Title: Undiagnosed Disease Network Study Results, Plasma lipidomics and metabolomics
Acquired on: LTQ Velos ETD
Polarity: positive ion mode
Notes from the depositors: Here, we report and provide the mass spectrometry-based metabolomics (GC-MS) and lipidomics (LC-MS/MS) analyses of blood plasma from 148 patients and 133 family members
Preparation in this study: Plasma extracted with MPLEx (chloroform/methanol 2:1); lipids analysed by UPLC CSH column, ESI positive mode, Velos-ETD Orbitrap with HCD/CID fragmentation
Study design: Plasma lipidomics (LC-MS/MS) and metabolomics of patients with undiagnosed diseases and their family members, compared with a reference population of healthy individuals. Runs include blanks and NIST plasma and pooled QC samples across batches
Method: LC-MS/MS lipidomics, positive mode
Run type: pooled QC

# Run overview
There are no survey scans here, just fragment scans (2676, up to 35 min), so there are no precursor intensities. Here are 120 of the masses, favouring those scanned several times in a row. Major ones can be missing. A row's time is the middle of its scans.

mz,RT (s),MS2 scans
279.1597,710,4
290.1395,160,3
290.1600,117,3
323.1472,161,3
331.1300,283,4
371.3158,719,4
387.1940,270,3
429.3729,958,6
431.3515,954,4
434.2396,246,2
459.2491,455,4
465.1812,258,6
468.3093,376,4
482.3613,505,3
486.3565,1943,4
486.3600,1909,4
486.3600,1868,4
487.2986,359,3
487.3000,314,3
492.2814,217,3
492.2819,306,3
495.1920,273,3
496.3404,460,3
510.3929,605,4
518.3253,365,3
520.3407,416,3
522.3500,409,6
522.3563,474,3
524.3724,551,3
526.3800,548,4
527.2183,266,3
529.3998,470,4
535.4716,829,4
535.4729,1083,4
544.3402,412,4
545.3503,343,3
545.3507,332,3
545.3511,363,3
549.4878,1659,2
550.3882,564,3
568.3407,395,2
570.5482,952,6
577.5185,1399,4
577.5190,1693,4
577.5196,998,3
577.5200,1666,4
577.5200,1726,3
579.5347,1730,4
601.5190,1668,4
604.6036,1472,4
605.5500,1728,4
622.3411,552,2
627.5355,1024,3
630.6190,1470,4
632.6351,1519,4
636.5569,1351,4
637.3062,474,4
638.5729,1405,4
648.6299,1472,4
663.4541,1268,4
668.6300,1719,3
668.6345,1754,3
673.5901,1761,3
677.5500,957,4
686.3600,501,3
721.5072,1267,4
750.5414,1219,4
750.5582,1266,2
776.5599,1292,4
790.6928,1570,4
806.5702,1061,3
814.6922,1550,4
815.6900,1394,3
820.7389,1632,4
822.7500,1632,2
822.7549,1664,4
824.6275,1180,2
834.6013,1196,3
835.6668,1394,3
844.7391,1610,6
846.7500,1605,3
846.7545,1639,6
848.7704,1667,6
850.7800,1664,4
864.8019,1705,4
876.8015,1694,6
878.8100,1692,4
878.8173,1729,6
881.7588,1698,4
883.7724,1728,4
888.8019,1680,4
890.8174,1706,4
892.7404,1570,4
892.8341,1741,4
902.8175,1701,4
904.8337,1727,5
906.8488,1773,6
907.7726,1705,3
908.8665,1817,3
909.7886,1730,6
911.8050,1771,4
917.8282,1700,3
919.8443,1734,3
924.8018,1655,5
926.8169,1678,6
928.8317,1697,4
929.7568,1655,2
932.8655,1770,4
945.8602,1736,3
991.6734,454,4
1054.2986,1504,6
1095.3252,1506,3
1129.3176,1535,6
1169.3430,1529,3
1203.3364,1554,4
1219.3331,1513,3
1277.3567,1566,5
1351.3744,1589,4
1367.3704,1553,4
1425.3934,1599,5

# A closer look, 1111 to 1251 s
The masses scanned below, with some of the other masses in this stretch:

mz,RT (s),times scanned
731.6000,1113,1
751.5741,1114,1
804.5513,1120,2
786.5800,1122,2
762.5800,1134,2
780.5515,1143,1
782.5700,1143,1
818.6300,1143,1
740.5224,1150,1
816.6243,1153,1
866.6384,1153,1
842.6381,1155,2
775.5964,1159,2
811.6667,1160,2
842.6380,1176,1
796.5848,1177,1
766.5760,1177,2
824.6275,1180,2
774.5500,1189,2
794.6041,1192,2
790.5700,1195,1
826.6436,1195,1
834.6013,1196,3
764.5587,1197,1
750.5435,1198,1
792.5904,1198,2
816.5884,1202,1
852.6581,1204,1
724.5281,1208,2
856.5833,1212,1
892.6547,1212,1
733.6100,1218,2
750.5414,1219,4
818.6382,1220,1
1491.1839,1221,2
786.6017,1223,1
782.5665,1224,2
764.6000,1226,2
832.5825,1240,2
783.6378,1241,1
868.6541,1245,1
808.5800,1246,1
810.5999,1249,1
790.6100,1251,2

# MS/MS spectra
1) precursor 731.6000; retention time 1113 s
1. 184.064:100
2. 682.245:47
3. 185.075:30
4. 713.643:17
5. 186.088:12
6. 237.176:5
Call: Best ion formula, uncertain: C41H82N2O6P+. What was isolated is the M+2 isotope of that ion.

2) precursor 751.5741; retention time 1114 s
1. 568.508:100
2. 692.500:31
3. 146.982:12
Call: Lipid SM 36:2;O2 (C41H81N2O6P, [M+Na]+); chains and positions are not fixed.
Peaks: m/z 146.982 C2H5NaO4P+ | m/z 692.500 C38H72NNaO6P+ (loss of C3H9N)

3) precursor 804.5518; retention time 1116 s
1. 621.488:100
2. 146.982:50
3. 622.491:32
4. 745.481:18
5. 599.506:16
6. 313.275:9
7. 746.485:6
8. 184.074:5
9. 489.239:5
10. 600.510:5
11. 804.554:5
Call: Ion C44H80NNaO8P+, likely [M+Na]+ of C44H80NO8P; structure open. Likely class: Glycerophospholipids.
Peaks: m/z 146.982 C2H5NaO4P+ | m/z 313.275 C19H37O3+ | m/z 489.239 C25H39NaO6P+ | m/z 599.506 C39H67O4+ | m/z 745.481 C41H71NaO8P+ (loss of C3H9N) | m/z 804.554 C44H80NNaO8P+ (precursor)

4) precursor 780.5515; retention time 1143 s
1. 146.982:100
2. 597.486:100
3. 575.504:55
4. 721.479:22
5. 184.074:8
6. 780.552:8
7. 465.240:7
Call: Ion C42H80NNaO8P+, likely [M+Na]+ of C42H80NO8P; structure open. Likely class: Glycerophospholipids.
Peaks: m/z 146.982 C2H5NaO4P+ | m/z 465.240 C23H39NaO6P+ | m/z 721.479 C39H71NaO8P+ (loss of C3H9N) | m/z 780.552 C42H80NNaO8P+ (precursor)

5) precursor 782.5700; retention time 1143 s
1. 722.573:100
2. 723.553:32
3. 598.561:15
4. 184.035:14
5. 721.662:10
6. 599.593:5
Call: Best ion formula, uncertain: C44H81NO8P+.

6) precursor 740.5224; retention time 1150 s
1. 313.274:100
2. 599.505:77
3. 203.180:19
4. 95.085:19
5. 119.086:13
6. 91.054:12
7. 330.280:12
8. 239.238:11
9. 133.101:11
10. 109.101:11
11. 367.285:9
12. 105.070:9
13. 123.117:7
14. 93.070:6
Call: Composition C41H75NO8P+; not identified further.
Peaks: m/z 91.054 C7H7+ | m/z 93.070 C7H9+ | m/z 95.085 C7H11+ | m/z 105.070 C8H9+ | m/z 109.101 C8H13+ | m/z 119.086 C9H11+ | m/z 123.117 C9H15+ | m/z 133.101 C10H13+ | m/z 203.180 C15H23+ | m/z 239.238 C16H31O+ | m/z 313.274 C19H37O3+ | m/z 330.280 C22H36NO+ | m/z 367.285 C22H39O4+ | m/z 599.505 C39H67O4+ (loss of C2H8NO4P)

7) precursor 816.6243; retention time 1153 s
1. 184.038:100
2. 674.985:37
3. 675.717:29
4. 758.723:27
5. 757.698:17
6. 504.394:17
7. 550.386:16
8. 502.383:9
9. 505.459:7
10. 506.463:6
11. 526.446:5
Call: Best ion formula, uncertain: C44H87N3O8P+. This ion alone may not settle the call.
Peaks: m/z 184.038 C4H11NO5P+ | m/z 504.394 C26H55N3O4P+ | m/z 505.459 C28H61N2O5+ | m/z 526.446 C31H60NO5+ | m/z 550.386 C28H57NO7P+

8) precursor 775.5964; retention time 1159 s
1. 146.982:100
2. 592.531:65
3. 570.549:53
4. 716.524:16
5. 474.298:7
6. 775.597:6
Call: Best ion formula, uncertain: C42H84N2O8P+. This scan alone may not settle the call.
Peaks: m/z 474.298 C24H45NO6P+ | m/z 592.531 C37H70NO4+ (loss of C5H14NO4P) | m/z 716.524 C39H75NO8P+ (loss of C3H9N) | m/z 775.597 C42H84N2O8P+ (precursor)

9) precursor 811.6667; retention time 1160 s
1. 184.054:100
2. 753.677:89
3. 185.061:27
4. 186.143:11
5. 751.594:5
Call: Best ion formula, uncertain: C47H92N2O6P+. This scan alone may not settle the call.
Peaks: m/z 185.061 C12H9O2+

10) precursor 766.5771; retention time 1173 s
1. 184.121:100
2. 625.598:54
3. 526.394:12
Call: Best ion formula, uncertain: C44H81NO7P+. This scan alone may not settle the call. Some main peaks are unassigned, so the spectrum may be mixed.

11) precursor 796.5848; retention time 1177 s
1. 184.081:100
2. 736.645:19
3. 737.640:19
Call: Best ion formula, uncertain: C45H83NO8P+. This scan alone may not settle the call.

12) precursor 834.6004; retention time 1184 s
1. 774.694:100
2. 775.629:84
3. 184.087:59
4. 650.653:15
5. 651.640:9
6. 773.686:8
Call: Best ion formula, uncertain: C48H85NO8P+. This scan alone may not settle the call.

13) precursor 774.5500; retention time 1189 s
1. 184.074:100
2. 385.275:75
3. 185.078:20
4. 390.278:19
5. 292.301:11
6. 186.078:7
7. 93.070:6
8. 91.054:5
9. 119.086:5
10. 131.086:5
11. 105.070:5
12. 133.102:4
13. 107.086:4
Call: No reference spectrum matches. Formula: undetermined. Small ions: 131.086 C10H11+, 119.086 C9H11+, 93.070 C7H9+, 91.054 C7H7+.

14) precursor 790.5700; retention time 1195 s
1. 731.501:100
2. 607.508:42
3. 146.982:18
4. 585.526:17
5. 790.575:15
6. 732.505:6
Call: Ion C44H82NNaO7P+, likely [M+Na]+ of C44H82NO7P; structure open. Likely class: Glycerophospholipids.
Peaks: m/z 146.982 C2H5NaO4P+ | m/z 585.526 C39H69O3+ | m/z 731.501 C41H73NaO7P+ (loss of C3H9N) | m/z 790.575 C44H82NNaO7P+ (precursor)

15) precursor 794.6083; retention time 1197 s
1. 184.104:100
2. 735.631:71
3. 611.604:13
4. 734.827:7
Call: Composition C46H85NO7P+; not identified further. This scan alone may not settle the call. Some main peaks are unassigned, so the spectrum may be mixed.

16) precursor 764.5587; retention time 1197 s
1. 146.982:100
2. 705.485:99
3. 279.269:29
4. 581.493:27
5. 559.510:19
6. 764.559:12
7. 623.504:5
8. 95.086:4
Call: Ion C42H80NNaO7P+, likely [M+Na]+ of C42H80NO7P; structure open.
Peaks: m/z 95.086 C7H11+ | m/z 146.982 C2H5NaO4P+ | m/z 279.269 C19H35O+ | m/z 559.510 C37H67O3+ | m/z 705.485 C39H71NaO7P+ (loss of C3H9N) | m/z 764.559 C42H80NNaO7P+ (precursor)

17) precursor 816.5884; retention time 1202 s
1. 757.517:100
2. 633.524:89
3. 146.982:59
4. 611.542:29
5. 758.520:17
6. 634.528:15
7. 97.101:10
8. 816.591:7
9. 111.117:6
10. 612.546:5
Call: Ion C46H84NNaO7P+, likely [M+Na]+ of C46H84NO7P; structure open. Likely class: Glycerophospholipids.
Peaks: m/z 97.101 C7H13+ | m/z 111.117 C8H15+ | m/z 146.982 C2H5NaO4P+ | m/z 611.542 C41H71O3+ | m/z 757.517 C43H75NaO7P+ (loss of C3H9N) | m/z 816.591 C46H84NNaO7P+ (precursor)

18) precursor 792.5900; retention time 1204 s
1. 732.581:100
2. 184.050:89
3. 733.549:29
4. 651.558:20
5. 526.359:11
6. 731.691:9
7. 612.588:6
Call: Best ion formula, uncertain: C46H83NO7P+.

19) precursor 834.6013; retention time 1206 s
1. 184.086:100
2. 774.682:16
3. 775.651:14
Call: Best ion formula, uncertain: C48H85NO8P+. This scan alone may not settle the call.

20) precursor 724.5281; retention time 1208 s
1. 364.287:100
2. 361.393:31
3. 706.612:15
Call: Best ion formula, uncertain: C41H75NO7P+. Likely class: Glycerophospholipids. This scan alone may not settle the call.
Peaks: m/z 364.287 C22H38NO3+

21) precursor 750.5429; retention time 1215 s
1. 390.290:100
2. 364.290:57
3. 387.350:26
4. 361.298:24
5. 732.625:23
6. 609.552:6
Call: Composition C43H77NO7P+; not identified further. Likely class: Glycerophospholipids. This scan alone may not settle the call.
Peaks: m/z 361.298 C23H39NO2+• | m/z 387.350 C26H45NO+•

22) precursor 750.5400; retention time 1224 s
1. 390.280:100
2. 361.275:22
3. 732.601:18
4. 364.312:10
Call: Composition C43H77NO7P+; not identified further. Likely class: Glycerophospholipids.
Peaks: m/z 361.275 C23H37O3+ | m/z 390.280 C27H36NO+

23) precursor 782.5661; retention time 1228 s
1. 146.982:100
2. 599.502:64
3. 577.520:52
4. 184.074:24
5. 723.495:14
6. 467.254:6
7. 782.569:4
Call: Lipid PC 34:1 (C42H82NO8P, [M+Na]+); chains and positions are not fixed.
Peaks: m/z 146.982 C2H5NaO4P+ | m/z 467.254 C23H41NaO6P+ | m/z 723.495 C39H73NaO8P+ (loss of C3H9N) | m/z 782.569 C42H82NNaO8P+ (precursor)

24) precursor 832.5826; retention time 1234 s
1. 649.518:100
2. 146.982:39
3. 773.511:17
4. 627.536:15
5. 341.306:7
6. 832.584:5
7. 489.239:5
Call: A weak lead: PC 38:4, C46H84NO8P, [M+Na]+.
Peaks: m/z 146.982 C2H5NaO4P+ | m/z 341.306 C21H41O3+ | m/z 489.239 C25H39NaO6P+ | m/z 773.511 C43H75NaO8P+ (loss of C3H9N) | m/z 832.584 C46H84NNaO8P+ (precursor)

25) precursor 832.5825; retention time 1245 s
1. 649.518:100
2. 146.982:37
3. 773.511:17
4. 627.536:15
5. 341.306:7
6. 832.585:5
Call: A weak lead: PC 38:4, C46H84NO8P, [M+Na]+.
Peaks: m/z 146.982 C2H5NaO4P+ | m/z 341.306 C21H41O3+ | m/z 773.511 C43H75NaO8P+ (loss of C3H9N) | m/z 832.585 C46H84NNaO8P+ (precursor)

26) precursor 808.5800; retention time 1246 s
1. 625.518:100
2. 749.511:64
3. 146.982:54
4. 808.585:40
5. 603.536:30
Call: Best ion formula, uncertain: C44H84NNaO8P+. Likely class: Glycerophospholipids.
Peaks: m/z 146.982 C2H5NaO4P+ | m/z 749.511 C41H75NaO8P+ (loss of C3H9N) | m/z 808.585 C44H84NNaO8P+ (precursor)

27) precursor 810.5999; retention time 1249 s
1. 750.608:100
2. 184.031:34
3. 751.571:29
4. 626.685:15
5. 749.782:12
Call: Best ion formula, uncertain: C46H85NO8P+. This scan alone may not settle the call.

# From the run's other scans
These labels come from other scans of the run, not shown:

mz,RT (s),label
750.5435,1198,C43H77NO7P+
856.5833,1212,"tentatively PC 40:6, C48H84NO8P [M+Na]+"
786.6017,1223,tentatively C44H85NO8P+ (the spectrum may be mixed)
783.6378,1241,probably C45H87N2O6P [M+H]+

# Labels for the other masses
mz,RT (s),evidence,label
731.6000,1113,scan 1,perhaps an isotope peak of C41H82N2O6P+
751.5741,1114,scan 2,"SM 36:2;O2, C41H81N2O6P [M+Na]+"
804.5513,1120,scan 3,probably C44H80NO8P [M+Na]+
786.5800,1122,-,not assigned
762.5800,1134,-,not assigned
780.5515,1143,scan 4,probably C42H80NO8P [M+Na]+
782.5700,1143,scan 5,tentatively C44H81NO8P+
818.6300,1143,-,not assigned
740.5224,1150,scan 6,C41H75NO8P+
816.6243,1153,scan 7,tentatively C44H87N3O8P+
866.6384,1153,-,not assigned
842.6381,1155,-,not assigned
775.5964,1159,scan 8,tentatively C42H84N2O8P+
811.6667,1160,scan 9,tentatively C47H92N2O6P+
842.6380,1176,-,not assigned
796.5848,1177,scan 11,tentatively C45H83NO8P+
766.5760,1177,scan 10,tentatively C44H81NO7P+ (the spectrum may be mixed)
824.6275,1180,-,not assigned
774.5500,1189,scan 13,not assigned
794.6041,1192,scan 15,probably C46H85NO7P+ (the spectrum may be mixed)
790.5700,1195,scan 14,probably C44H82NO7P [M+Na]+
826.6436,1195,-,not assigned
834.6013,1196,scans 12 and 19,tentatively C48H85NO8P+
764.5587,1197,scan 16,probably C42H80NO7P [M+Na]+
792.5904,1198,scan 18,tentatively C46H83NO7P+
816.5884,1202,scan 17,probably C46H84NO7P [M+Na]+
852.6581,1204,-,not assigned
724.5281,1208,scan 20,tentatively C41H75NO7P+
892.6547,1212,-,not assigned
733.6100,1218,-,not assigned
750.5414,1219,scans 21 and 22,probably C43H77NO7P+
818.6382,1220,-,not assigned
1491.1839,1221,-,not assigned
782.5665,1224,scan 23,"PC 34:1, C42H82NO8P [M+Na]+"
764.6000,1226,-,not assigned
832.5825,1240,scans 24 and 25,"tentatively PC 38:4, C46H84NO8P [M+Na]+"
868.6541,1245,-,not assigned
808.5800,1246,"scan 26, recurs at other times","tentatively C44H84NNaO8P+ (perhaps background, or a peak's tail)"
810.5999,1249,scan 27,tentatively C46H85NO8P+
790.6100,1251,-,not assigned